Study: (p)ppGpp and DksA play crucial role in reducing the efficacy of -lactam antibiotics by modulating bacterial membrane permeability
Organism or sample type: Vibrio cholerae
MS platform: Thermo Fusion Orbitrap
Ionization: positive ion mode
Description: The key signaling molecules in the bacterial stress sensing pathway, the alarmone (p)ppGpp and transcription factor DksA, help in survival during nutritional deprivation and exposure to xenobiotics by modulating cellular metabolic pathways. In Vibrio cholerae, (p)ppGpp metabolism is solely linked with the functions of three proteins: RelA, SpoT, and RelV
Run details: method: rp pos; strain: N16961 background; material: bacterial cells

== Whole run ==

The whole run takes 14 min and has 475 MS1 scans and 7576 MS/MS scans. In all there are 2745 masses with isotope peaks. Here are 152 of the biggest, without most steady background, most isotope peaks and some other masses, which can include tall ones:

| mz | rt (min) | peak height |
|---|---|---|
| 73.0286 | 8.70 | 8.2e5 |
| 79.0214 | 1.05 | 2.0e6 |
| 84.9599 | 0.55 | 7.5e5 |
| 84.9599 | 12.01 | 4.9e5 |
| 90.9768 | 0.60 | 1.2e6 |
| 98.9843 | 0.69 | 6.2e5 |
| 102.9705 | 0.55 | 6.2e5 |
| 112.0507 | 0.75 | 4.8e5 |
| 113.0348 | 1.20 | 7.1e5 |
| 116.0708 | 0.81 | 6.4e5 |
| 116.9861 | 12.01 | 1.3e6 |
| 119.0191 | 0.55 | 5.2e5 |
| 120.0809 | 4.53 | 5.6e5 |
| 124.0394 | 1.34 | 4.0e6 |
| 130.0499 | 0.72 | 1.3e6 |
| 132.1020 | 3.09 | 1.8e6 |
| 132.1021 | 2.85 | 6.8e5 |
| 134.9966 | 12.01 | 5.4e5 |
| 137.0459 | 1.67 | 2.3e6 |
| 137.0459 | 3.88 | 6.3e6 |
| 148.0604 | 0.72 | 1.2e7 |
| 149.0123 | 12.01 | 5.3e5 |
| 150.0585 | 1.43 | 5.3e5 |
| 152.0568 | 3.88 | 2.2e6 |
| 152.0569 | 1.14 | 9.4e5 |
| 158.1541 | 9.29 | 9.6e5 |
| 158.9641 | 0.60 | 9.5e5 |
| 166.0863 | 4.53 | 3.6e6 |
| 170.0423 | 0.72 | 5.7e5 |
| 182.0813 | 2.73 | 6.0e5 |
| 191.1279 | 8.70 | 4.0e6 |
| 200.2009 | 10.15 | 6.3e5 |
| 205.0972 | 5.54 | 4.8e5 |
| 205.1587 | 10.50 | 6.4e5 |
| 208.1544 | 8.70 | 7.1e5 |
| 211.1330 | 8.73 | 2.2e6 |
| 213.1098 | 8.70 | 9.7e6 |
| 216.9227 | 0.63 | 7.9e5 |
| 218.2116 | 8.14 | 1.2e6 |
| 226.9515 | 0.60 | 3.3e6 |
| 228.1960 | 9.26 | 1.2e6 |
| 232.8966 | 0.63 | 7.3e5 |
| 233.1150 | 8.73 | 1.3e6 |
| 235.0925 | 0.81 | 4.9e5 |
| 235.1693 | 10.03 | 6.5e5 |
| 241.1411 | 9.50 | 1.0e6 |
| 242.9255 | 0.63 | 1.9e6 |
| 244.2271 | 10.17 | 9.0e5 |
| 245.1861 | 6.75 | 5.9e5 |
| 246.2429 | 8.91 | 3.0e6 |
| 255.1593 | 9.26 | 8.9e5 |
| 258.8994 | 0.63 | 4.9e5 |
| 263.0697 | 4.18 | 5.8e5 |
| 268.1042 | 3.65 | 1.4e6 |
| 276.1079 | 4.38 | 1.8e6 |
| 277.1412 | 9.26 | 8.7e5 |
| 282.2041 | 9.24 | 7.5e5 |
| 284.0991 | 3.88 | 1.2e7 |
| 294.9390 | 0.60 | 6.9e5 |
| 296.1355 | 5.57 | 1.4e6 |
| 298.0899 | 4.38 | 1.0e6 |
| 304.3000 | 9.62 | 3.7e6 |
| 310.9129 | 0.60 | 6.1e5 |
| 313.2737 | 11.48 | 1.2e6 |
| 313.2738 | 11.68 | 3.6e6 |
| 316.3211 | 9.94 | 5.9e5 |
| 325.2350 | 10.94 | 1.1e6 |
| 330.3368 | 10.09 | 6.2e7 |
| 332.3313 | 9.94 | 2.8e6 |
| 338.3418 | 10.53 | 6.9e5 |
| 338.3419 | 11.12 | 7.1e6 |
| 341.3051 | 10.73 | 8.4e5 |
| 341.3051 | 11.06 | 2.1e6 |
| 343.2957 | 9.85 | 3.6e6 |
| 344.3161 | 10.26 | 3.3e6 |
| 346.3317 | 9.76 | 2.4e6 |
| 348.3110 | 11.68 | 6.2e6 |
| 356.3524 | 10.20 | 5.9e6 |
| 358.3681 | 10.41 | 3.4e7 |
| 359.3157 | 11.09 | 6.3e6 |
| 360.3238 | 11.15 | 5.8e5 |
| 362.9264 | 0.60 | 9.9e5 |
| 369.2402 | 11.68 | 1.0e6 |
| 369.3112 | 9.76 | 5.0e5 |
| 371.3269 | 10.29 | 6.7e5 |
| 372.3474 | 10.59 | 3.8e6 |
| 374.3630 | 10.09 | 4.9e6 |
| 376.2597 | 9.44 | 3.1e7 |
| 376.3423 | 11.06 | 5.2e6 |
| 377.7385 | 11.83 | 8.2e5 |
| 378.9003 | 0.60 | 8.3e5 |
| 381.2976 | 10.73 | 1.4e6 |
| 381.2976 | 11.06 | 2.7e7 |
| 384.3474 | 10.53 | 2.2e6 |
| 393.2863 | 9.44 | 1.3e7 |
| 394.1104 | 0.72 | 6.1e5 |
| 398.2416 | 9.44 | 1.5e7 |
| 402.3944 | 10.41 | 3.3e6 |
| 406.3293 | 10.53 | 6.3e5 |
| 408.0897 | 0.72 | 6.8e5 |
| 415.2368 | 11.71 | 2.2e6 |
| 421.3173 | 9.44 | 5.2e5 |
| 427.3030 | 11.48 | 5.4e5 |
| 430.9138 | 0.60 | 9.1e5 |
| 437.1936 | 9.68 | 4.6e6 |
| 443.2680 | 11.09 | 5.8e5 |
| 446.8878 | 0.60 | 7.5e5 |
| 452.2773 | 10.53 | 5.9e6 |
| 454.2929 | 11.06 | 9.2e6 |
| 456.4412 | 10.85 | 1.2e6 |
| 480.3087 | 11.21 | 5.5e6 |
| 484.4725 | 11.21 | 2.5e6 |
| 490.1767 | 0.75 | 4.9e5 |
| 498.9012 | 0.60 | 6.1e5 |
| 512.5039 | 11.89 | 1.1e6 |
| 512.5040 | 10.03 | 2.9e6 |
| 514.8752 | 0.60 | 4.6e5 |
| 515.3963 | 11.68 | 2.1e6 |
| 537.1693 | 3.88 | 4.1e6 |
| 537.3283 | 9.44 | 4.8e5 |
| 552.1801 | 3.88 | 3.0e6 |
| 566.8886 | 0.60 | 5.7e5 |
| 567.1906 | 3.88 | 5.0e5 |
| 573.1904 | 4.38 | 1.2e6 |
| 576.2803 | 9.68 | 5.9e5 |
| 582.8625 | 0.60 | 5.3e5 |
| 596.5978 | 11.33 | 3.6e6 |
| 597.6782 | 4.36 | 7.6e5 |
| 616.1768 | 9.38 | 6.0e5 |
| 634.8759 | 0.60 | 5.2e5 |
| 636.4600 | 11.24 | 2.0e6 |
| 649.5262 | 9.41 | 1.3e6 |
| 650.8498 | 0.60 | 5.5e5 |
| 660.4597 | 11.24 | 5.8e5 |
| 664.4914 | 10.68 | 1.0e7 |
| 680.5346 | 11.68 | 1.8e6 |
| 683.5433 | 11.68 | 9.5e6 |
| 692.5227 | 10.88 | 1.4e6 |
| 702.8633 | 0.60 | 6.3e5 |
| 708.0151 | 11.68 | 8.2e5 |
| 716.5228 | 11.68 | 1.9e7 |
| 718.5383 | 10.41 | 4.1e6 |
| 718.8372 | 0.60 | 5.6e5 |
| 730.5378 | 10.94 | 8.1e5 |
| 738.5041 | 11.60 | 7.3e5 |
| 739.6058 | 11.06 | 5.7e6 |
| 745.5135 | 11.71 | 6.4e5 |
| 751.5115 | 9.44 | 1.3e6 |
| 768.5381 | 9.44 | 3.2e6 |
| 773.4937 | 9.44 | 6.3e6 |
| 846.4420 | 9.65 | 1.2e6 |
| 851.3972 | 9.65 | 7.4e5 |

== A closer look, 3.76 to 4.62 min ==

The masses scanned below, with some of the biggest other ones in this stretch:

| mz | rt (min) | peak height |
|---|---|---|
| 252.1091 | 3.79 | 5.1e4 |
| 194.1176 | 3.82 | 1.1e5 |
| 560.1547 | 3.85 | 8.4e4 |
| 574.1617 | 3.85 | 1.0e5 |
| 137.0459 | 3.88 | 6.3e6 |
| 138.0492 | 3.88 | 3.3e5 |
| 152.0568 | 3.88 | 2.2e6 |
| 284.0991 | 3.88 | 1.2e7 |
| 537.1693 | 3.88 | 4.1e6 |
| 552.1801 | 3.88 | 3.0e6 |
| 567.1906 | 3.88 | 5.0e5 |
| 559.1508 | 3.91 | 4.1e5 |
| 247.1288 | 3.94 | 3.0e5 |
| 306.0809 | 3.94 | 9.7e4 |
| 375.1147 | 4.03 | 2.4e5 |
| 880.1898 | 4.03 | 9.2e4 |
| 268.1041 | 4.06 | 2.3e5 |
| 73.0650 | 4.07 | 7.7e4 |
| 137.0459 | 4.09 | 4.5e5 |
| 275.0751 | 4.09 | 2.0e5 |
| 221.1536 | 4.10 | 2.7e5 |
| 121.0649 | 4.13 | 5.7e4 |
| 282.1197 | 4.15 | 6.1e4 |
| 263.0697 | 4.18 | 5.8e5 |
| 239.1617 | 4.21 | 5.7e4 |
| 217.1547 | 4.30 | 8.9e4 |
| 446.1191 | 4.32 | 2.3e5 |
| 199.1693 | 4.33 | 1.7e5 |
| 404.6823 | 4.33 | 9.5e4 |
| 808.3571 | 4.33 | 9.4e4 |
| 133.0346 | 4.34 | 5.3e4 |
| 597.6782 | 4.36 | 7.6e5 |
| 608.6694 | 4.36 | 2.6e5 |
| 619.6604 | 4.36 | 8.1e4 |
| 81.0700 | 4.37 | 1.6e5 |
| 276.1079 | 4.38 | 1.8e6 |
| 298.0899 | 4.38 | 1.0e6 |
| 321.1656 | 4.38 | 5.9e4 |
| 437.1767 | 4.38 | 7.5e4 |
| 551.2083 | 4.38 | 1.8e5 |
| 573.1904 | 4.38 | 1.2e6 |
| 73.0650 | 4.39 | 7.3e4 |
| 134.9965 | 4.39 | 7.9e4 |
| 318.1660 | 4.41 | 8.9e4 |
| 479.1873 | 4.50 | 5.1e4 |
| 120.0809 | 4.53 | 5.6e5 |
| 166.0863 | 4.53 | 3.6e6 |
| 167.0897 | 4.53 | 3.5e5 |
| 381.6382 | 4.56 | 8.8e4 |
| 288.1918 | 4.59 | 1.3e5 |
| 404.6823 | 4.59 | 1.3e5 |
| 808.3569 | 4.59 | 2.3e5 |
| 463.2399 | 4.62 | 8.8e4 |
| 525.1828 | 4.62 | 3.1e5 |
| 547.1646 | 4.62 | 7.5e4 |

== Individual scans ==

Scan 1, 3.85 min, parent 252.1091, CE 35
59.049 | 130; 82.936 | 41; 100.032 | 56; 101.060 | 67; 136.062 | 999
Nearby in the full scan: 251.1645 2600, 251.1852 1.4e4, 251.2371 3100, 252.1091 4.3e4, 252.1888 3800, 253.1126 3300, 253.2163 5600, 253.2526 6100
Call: Tentative composition C10H14N5O3+. Estimated probability 0.73.
Annotated peaks:
136.062 C5H6N5+
101.060 C5H9O2+
59.049 C3H7O+

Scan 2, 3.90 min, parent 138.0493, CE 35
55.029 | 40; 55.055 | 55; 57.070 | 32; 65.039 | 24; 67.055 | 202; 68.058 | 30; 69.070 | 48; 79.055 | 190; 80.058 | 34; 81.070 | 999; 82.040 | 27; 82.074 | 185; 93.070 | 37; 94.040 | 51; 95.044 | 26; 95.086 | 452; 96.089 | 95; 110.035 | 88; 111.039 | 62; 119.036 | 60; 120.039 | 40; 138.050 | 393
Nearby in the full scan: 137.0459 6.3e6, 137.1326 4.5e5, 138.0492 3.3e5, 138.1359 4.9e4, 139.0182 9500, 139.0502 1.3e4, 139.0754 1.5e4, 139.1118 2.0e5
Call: Composition C5H5N4O+; not identified further. What was isolated is the M+1 isotope of that ion.

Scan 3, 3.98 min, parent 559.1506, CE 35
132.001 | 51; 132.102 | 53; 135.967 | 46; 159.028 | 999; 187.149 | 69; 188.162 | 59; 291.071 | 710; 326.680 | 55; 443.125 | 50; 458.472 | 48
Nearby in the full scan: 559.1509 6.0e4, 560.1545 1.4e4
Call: Tentative composition C20H24N8NaO10+. Another ion of the same compound would help confirm this. Estimated probability 0.85.
Annotated peaks:
291.071 C10H12N4NaO5+
187.149 C14H19+
159.028 C5H4N4NaO+
132.102 C6H14NO2+

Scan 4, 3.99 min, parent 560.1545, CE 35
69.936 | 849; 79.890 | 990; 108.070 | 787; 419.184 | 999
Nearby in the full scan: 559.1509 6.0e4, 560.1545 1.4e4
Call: Tentative composition C20H24N8NaO10+. What was isolated is the M+1 isotope of that ion.

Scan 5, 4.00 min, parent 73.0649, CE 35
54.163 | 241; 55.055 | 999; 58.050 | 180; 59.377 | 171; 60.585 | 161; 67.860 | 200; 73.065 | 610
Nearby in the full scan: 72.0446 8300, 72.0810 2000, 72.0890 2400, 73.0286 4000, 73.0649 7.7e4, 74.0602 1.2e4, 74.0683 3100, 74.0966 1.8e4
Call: Composition C4H9O+; not identified further. Estimated probability 1.00.
Annotated peaks:
73.065 C4H9O+ (precursor)
55.055 C4H7+ (H2O lost)
Structure candidates for C4H8O [M+H]+, most likely first:
14% 2-methylpropanal, CC(C)C=O
8% Butanone, CCC(C)=O
4% Butanal, CCCC=O
74% not listed

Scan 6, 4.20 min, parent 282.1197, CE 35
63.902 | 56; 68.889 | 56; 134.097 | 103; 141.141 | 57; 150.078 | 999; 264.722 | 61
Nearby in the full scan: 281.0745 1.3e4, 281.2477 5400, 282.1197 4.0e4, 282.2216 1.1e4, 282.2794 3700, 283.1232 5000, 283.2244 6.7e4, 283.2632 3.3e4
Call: Composition C11H16N5O4+; not identified further. Estimated probability 0.98.
Annotated peaks:
150.078 C6H8N5+
134.097 C9H12N+

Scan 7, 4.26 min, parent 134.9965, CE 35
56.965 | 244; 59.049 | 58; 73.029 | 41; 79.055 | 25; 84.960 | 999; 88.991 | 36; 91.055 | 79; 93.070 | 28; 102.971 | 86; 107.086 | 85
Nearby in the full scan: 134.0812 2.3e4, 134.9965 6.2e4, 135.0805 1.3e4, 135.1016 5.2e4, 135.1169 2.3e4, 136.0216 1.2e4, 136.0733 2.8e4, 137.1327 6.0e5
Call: Likely calcium adduct ion: CaC2H7O4+. Estimated probability 0.78. The spectrum may be mixed.

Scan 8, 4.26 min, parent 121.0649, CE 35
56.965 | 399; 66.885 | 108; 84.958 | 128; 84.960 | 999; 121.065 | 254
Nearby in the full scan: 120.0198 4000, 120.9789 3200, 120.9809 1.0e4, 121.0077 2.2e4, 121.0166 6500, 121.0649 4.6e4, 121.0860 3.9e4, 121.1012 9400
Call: Tentative composition C8H9O+. Possibly formed in the source. Some main peaks are unassigned, so the spectrum may be mixed. The spectrum may be mixed.

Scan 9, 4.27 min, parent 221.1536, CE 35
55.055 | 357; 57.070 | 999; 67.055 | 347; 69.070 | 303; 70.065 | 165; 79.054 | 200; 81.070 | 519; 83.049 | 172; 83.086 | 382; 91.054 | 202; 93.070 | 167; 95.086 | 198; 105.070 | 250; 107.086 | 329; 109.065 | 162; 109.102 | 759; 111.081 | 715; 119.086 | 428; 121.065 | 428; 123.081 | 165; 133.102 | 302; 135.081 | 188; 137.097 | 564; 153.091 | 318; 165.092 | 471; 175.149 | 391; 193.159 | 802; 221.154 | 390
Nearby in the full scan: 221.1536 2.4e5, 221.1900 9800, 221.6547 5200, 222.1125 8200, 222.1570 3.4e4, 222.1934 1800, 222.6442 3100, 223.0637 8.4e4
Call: Possibly a dimer of the ion at 111.081. Losses from the precursor: CO to 193.159, CH2O2 to 175.149, C4H8 to 165.092, C5H8 to 153.091. Low-mass fragments fit 165.092 C10H13O2+, 137.097 C9H13O+, 135.081 C9H11O+, 133.102 C10H13+, 123.081 C8H11O+, 121.065 C8H9O+, 119.086 C9H11+, 111.081 C7H11O+, 109.102 C8H13+, 109.065 C7H9O+, 107.086 C8H11+, 105.070 C8H9+, 95.086 C7H11+, 93.070 C7H9+, 91.054 C7H7+, 83.086 C6H11+, 83.049 C5H7O+, 81.070 C6H9+, 79.054 C6H7+, 70.065 C4H8N+, 69.070 C5H9+, 67.055 C5H7+, 57.070 C4H9+, 55.055 C4H7+. Commonly read as 91.054 (benzyl or tropylium), 70.065 (proline immonium), though other structures fit.

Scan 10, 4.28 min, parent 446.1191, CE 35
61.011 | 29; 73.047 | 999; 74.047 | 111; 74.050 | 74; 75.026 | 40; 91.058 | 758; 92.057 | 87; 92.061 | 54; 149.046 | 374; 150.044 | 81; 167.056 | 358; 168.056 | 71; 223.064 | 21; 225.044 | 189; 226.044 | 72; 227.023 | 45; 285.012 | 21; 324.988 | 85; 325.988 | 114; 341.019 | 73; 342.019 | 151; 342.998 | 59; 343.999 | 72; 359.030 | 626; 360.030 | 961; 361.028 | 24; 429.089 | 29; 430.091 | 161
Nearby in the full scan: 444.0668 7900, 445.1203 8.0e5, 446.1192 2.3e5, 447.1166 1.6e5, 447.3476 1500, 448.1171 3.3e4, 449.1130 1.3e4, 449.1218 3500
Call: Likely siloxane background ion. Estimated probability 0.95.

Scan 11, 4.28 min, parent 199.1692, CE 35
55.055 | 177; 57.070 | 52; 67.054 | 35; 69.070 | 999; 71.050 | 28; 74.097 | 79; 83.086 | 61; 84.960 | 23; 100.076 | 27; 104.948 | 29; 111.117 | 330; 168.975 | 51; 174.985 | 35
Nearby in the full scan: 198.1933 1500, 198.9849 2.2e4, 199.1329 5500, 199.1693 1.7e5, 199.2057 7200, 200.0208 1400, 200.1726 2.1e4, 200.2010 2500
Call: Ion C12H23O2+, likely [M+H]+ of C12H22O2; structure open. Estimated probability 0.87.
Annotated peaks:
111.117 C8H15+ (C4H8O2 lost)
83.086 C6H11+
69.070 C5H9+
57.070 C4H9+
55.055 C4H7+

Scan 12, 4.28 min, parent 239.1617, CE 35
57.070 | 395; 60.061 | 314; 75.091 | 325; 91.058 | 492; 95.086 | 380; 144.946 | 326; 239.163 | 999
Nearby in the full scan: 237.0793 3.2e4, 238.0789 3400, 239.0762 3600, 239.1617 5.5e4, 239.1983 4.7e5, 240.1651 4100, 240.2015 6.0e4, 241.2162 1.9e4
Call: Likely siloxane background ion. A better scan would help confirm this. Estimated probability 0.93. The spectrum may be mixed.

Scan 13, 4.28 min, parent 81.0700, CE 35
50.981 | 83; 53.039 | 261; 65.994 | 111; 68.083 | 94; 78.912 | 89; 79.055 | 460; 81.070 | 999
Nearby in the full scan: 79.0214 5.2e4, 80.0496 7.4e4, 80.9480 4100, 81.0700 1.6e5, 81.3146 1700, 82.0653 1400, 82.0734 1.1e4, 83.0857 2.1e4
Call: Composition C6H9+; not identified further. A better scan would help confirm this.

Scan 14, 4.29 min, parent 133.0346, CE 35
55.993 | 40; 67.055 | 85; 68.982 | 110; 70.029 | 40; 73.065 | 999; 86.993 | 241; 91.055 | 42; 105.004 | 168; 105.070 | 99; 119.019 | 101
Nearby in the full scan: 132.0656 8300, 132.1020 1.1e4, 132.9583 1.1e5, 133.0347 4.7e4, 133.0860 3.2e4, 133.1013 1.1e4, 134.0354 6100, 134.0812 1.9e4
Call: Likely magnesium adduct ion: MgC3H9O4+. Estimated probability 0.97. The spectrum may be mixed.

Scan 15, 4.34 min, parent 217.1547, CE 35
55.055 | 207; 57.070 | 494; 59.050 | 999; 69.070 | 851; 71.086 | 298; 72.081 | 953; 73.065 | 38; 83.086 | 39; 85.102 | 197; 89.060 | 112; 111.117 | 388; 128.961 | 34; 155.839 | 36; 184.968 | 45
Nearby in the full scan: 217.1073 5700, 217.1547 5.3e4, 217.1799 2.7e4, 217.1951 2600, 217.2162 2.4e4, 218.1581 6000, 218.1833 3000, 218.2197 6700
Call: Ion C10H21N2O3+, likely [M+H]+ of C10H20N2O3; structure open. Estimated probability 0.96.
Annotated peaks:
111.117 C8H15+
89.060 C4H9O2+
85.102 C6H13+
72.081 C4H10N+
71.086 C5H11+
69.070 C5H9+
59.050 C3H7O+
57.070 C4H9+
55.055 C4H7+

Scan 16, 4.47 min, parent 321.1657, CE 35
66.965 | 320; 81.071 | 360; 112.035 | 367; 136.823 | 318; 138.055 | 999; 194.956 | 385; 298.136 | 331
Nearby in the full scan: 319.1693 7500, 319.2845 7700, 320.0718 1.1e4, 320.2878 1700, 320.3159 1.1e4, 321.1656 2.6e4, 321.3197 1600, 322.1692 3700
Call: Composition C13H25N2O7+; not identified further. A better scan would help confirm this. Some main peaks are unassigned, so the spectrum may be mixed.

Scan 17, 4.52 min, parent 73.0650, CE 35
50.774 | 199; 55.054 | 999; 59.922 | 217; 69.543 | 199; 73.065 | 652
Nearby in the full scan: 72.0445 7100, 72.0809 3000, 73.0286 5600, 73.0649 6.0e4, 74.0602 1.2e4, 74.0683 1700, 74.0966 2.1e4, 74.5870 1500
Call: Composition C4H9O+; not identified further. A better scan would help confirm this. Estimated probability 0.97.
Annotated peaks:
73.065 C4H9O+ (precursor)
55.054 C4H7+ (H2O lost)
Structure candidates for C4H8O [M+H]+, most likely first:
13% 2-methylpropanal, CC(C)C=O
7% Butanone, CCC(C)=O
80% not listed

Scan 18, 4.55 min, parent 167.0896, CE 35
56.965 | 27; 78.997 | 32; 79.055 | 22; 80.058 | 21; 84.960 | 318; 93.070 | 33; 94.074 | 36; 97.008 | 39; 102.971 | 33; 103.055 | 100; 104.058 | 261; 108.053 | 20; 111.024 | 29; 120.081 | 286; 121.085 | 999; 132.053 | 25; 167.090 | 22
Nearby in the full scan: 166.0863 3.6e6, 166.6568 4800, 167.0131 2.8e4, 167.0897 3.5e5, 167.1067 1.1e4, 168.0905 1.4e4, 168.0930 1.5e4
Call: Composition C9H12NO2+; not identified further. What was isolated is the M+1 isotope of that ion.

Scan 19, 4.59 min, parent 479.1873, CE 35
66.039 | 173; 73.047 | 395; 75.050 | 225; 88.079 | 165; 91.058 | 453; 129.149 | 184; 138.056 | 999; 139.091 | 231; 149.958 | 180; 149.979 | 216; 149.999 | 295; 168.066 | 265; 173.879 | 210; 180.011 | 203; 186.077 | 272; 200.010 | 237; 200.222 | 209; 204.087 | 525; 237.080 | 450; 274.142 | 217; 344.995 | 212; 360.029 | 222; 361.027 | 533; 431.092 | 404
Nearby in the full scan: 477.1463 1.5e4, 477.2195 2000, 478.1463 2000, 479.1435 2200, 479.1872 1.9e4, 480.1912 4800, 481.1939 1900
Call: Composition C19H31N2O12+; not identified further. A better scan would help confirm this. Some main peaks are unassigned, so the spectrum may be mixed.

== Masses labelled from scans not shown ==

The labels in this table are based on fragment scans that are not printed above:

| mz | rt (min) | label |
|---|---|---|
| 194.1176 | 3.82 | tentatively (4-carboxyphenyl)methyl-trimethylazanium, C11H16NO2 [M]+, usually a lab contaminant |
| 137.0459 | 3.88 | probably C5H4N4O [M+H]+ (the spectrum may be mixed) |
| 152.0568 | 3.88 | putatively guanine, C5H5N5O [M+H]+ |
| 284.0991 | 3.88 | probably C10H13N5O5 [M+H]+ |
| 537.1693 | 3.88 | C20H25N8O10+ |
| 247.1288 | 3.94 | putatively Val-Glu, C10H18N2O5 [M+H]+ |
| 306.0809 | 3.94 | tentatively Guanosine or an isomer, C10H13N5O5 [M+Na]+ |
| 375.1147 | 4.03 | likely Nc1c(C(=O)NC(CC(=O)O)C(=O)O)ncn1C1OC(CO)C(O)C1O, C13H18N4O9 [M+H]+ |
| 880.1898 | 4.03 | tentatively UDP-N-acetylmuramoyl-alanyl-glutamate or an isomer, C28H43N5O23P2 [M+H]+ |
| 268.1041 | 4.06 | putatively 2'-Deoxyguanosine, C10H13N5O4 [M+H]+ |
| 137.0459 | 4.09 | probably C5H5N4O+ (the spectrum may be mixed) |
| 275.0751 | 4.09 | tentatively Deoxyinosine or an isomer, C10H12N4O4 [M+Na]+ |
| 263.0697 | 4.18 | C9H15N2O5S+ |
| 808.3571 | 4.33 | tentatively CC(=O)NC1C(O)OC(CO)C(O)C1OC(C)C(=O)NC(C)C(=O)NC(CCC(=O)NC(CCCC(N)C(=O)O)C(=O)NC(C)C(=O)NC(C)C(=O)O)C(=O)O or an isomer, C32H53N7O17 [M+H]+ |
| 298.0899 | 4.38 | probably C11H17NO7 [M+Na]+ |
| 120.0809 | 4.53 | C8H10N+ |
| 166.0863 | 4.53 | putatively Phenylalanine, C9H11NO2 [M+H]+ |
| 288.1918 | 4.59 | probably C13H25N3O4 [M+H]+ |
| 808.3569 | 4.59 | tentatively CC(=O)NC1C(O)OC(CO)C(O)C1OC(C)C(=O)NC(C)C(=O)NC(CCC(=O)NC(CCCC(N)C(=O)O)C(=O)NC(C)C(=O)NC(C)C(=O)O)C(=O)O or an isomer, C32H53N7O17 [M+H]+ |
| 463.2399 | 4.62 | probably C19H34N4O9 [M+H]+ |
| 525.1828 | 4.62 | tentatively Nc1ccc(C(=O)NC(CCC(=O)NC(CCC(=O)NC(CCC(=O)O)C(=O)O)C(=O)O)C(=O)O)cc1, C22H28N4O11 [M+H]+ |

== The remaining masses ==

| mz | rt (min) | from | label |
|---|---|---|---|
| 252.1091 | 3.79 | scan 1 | tentatively C10H14N5O3+ |
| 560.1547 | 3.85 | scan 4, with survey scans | probably an isotope peak of 559.1508 |
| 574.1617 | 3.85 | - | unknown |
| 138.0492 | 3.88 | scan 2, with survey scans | probably an isotope peak of 137.0459 |
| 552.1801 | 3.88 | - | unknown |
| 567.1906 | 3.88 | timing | probably [2M+H]+ of the molecule that gives 284.0991 (C10H13N5O5) |
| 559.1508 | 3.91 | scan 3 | tentatively C20H24N8NaO10+ |
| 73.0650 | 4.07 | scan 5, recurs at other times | C4H9O+ (perhaps background, or a peak's tail) |
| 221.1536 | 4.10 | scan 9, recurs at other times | unknown (perhaps background, or a peak's tail) |
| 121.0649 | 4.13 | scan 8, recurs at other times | tentatively C8H9O+ (the spectrum may be mixed) (perhaps background, or a peak's tail) |
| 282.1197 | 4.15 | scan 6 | C11H16N5O4+ |
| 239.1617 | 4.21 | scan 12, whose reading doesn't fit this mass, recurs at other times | unknown (perhaps background, or a peak's tail) |
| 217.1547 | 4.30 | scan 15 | probably C10H20N2O3 [M+H]+ |
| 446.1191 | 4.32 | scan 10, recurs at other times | probably a siloxane background ion (perhaps background, or a peak's tail) |
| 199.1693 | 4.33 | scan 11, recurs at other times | probably C12H22O2 [M+H]+ (perhaps background, or a peak's tail) |
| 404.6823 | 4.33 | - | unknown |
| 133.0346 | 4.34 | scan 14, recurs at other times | probably a magnesium adduct ion (perhaps background, or a peak's tail) |
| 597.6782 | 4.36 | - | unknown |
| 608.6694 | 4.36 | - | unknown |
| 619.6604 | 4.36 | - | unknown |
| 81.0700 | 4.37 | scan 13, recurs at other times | probably C6H9+ (perhaps background, or a peak's tail) |
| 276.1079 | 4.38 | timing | probably [M+H]+ of the molecule that gives 298.0899 (C11H17NO7) |
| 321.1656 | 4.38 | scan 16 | probably C13H25N2O7+ (the spectrum may be mixed) |
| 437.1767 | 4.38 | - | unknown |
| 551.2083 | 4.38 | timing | probably [2M+H]+ of the molecule that gives 298.0899 (C11H17NO7) |
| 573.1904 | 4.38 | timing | probably [2M+Na]+ of the molecule that gives 298.0899 (C11H17NO7) |
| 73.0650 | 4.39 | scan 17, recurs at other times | probably C4H9O+ (perhaps background, or a peak's tail) |
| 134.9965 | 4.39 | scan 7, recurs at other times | probably a calcium adduct ion (perhaps background, or a peak's tail) |
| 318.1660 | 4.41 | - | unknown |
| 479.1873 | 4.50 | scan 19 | probably C19H31N2O12+ (the spectrum may be mixed) |
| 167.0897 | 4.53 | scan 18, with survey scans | probably an isotope peak of 166.0863 |
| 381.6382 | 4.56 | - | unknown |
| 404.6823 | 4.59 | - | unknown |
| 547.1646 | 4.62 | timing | probably [M+Na]+ of the molecule that gives 525.1828 (C22H28N4O11) |

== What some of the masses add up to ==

- At 3.88 min, 2 masses probably come from one molecule, C10H13N5O5: 284.0991 [M+H]+ and 567.1906 [2M+H]+.
- At 4.38 min, 4 masses probably come from one molecule, C11H17NO7: 298.0899 [M+Na]+, 276.1079 [M+H]+, 551.2083 [2M+H]+ and 573.1904 [2M+Na]+.
- At 4.62 min, 2 masses probably come from one molecule, tentatively Nc1ccc(C(=O)NC(CCC(=O)NC(CCC(=O)NC(CCC(=O)O)C(=O)O)C(=O)O)C(=O)O)cc1 (C22H28N4O11): 525.1828 [M+H]+ and 547.1646 [M+Na]+.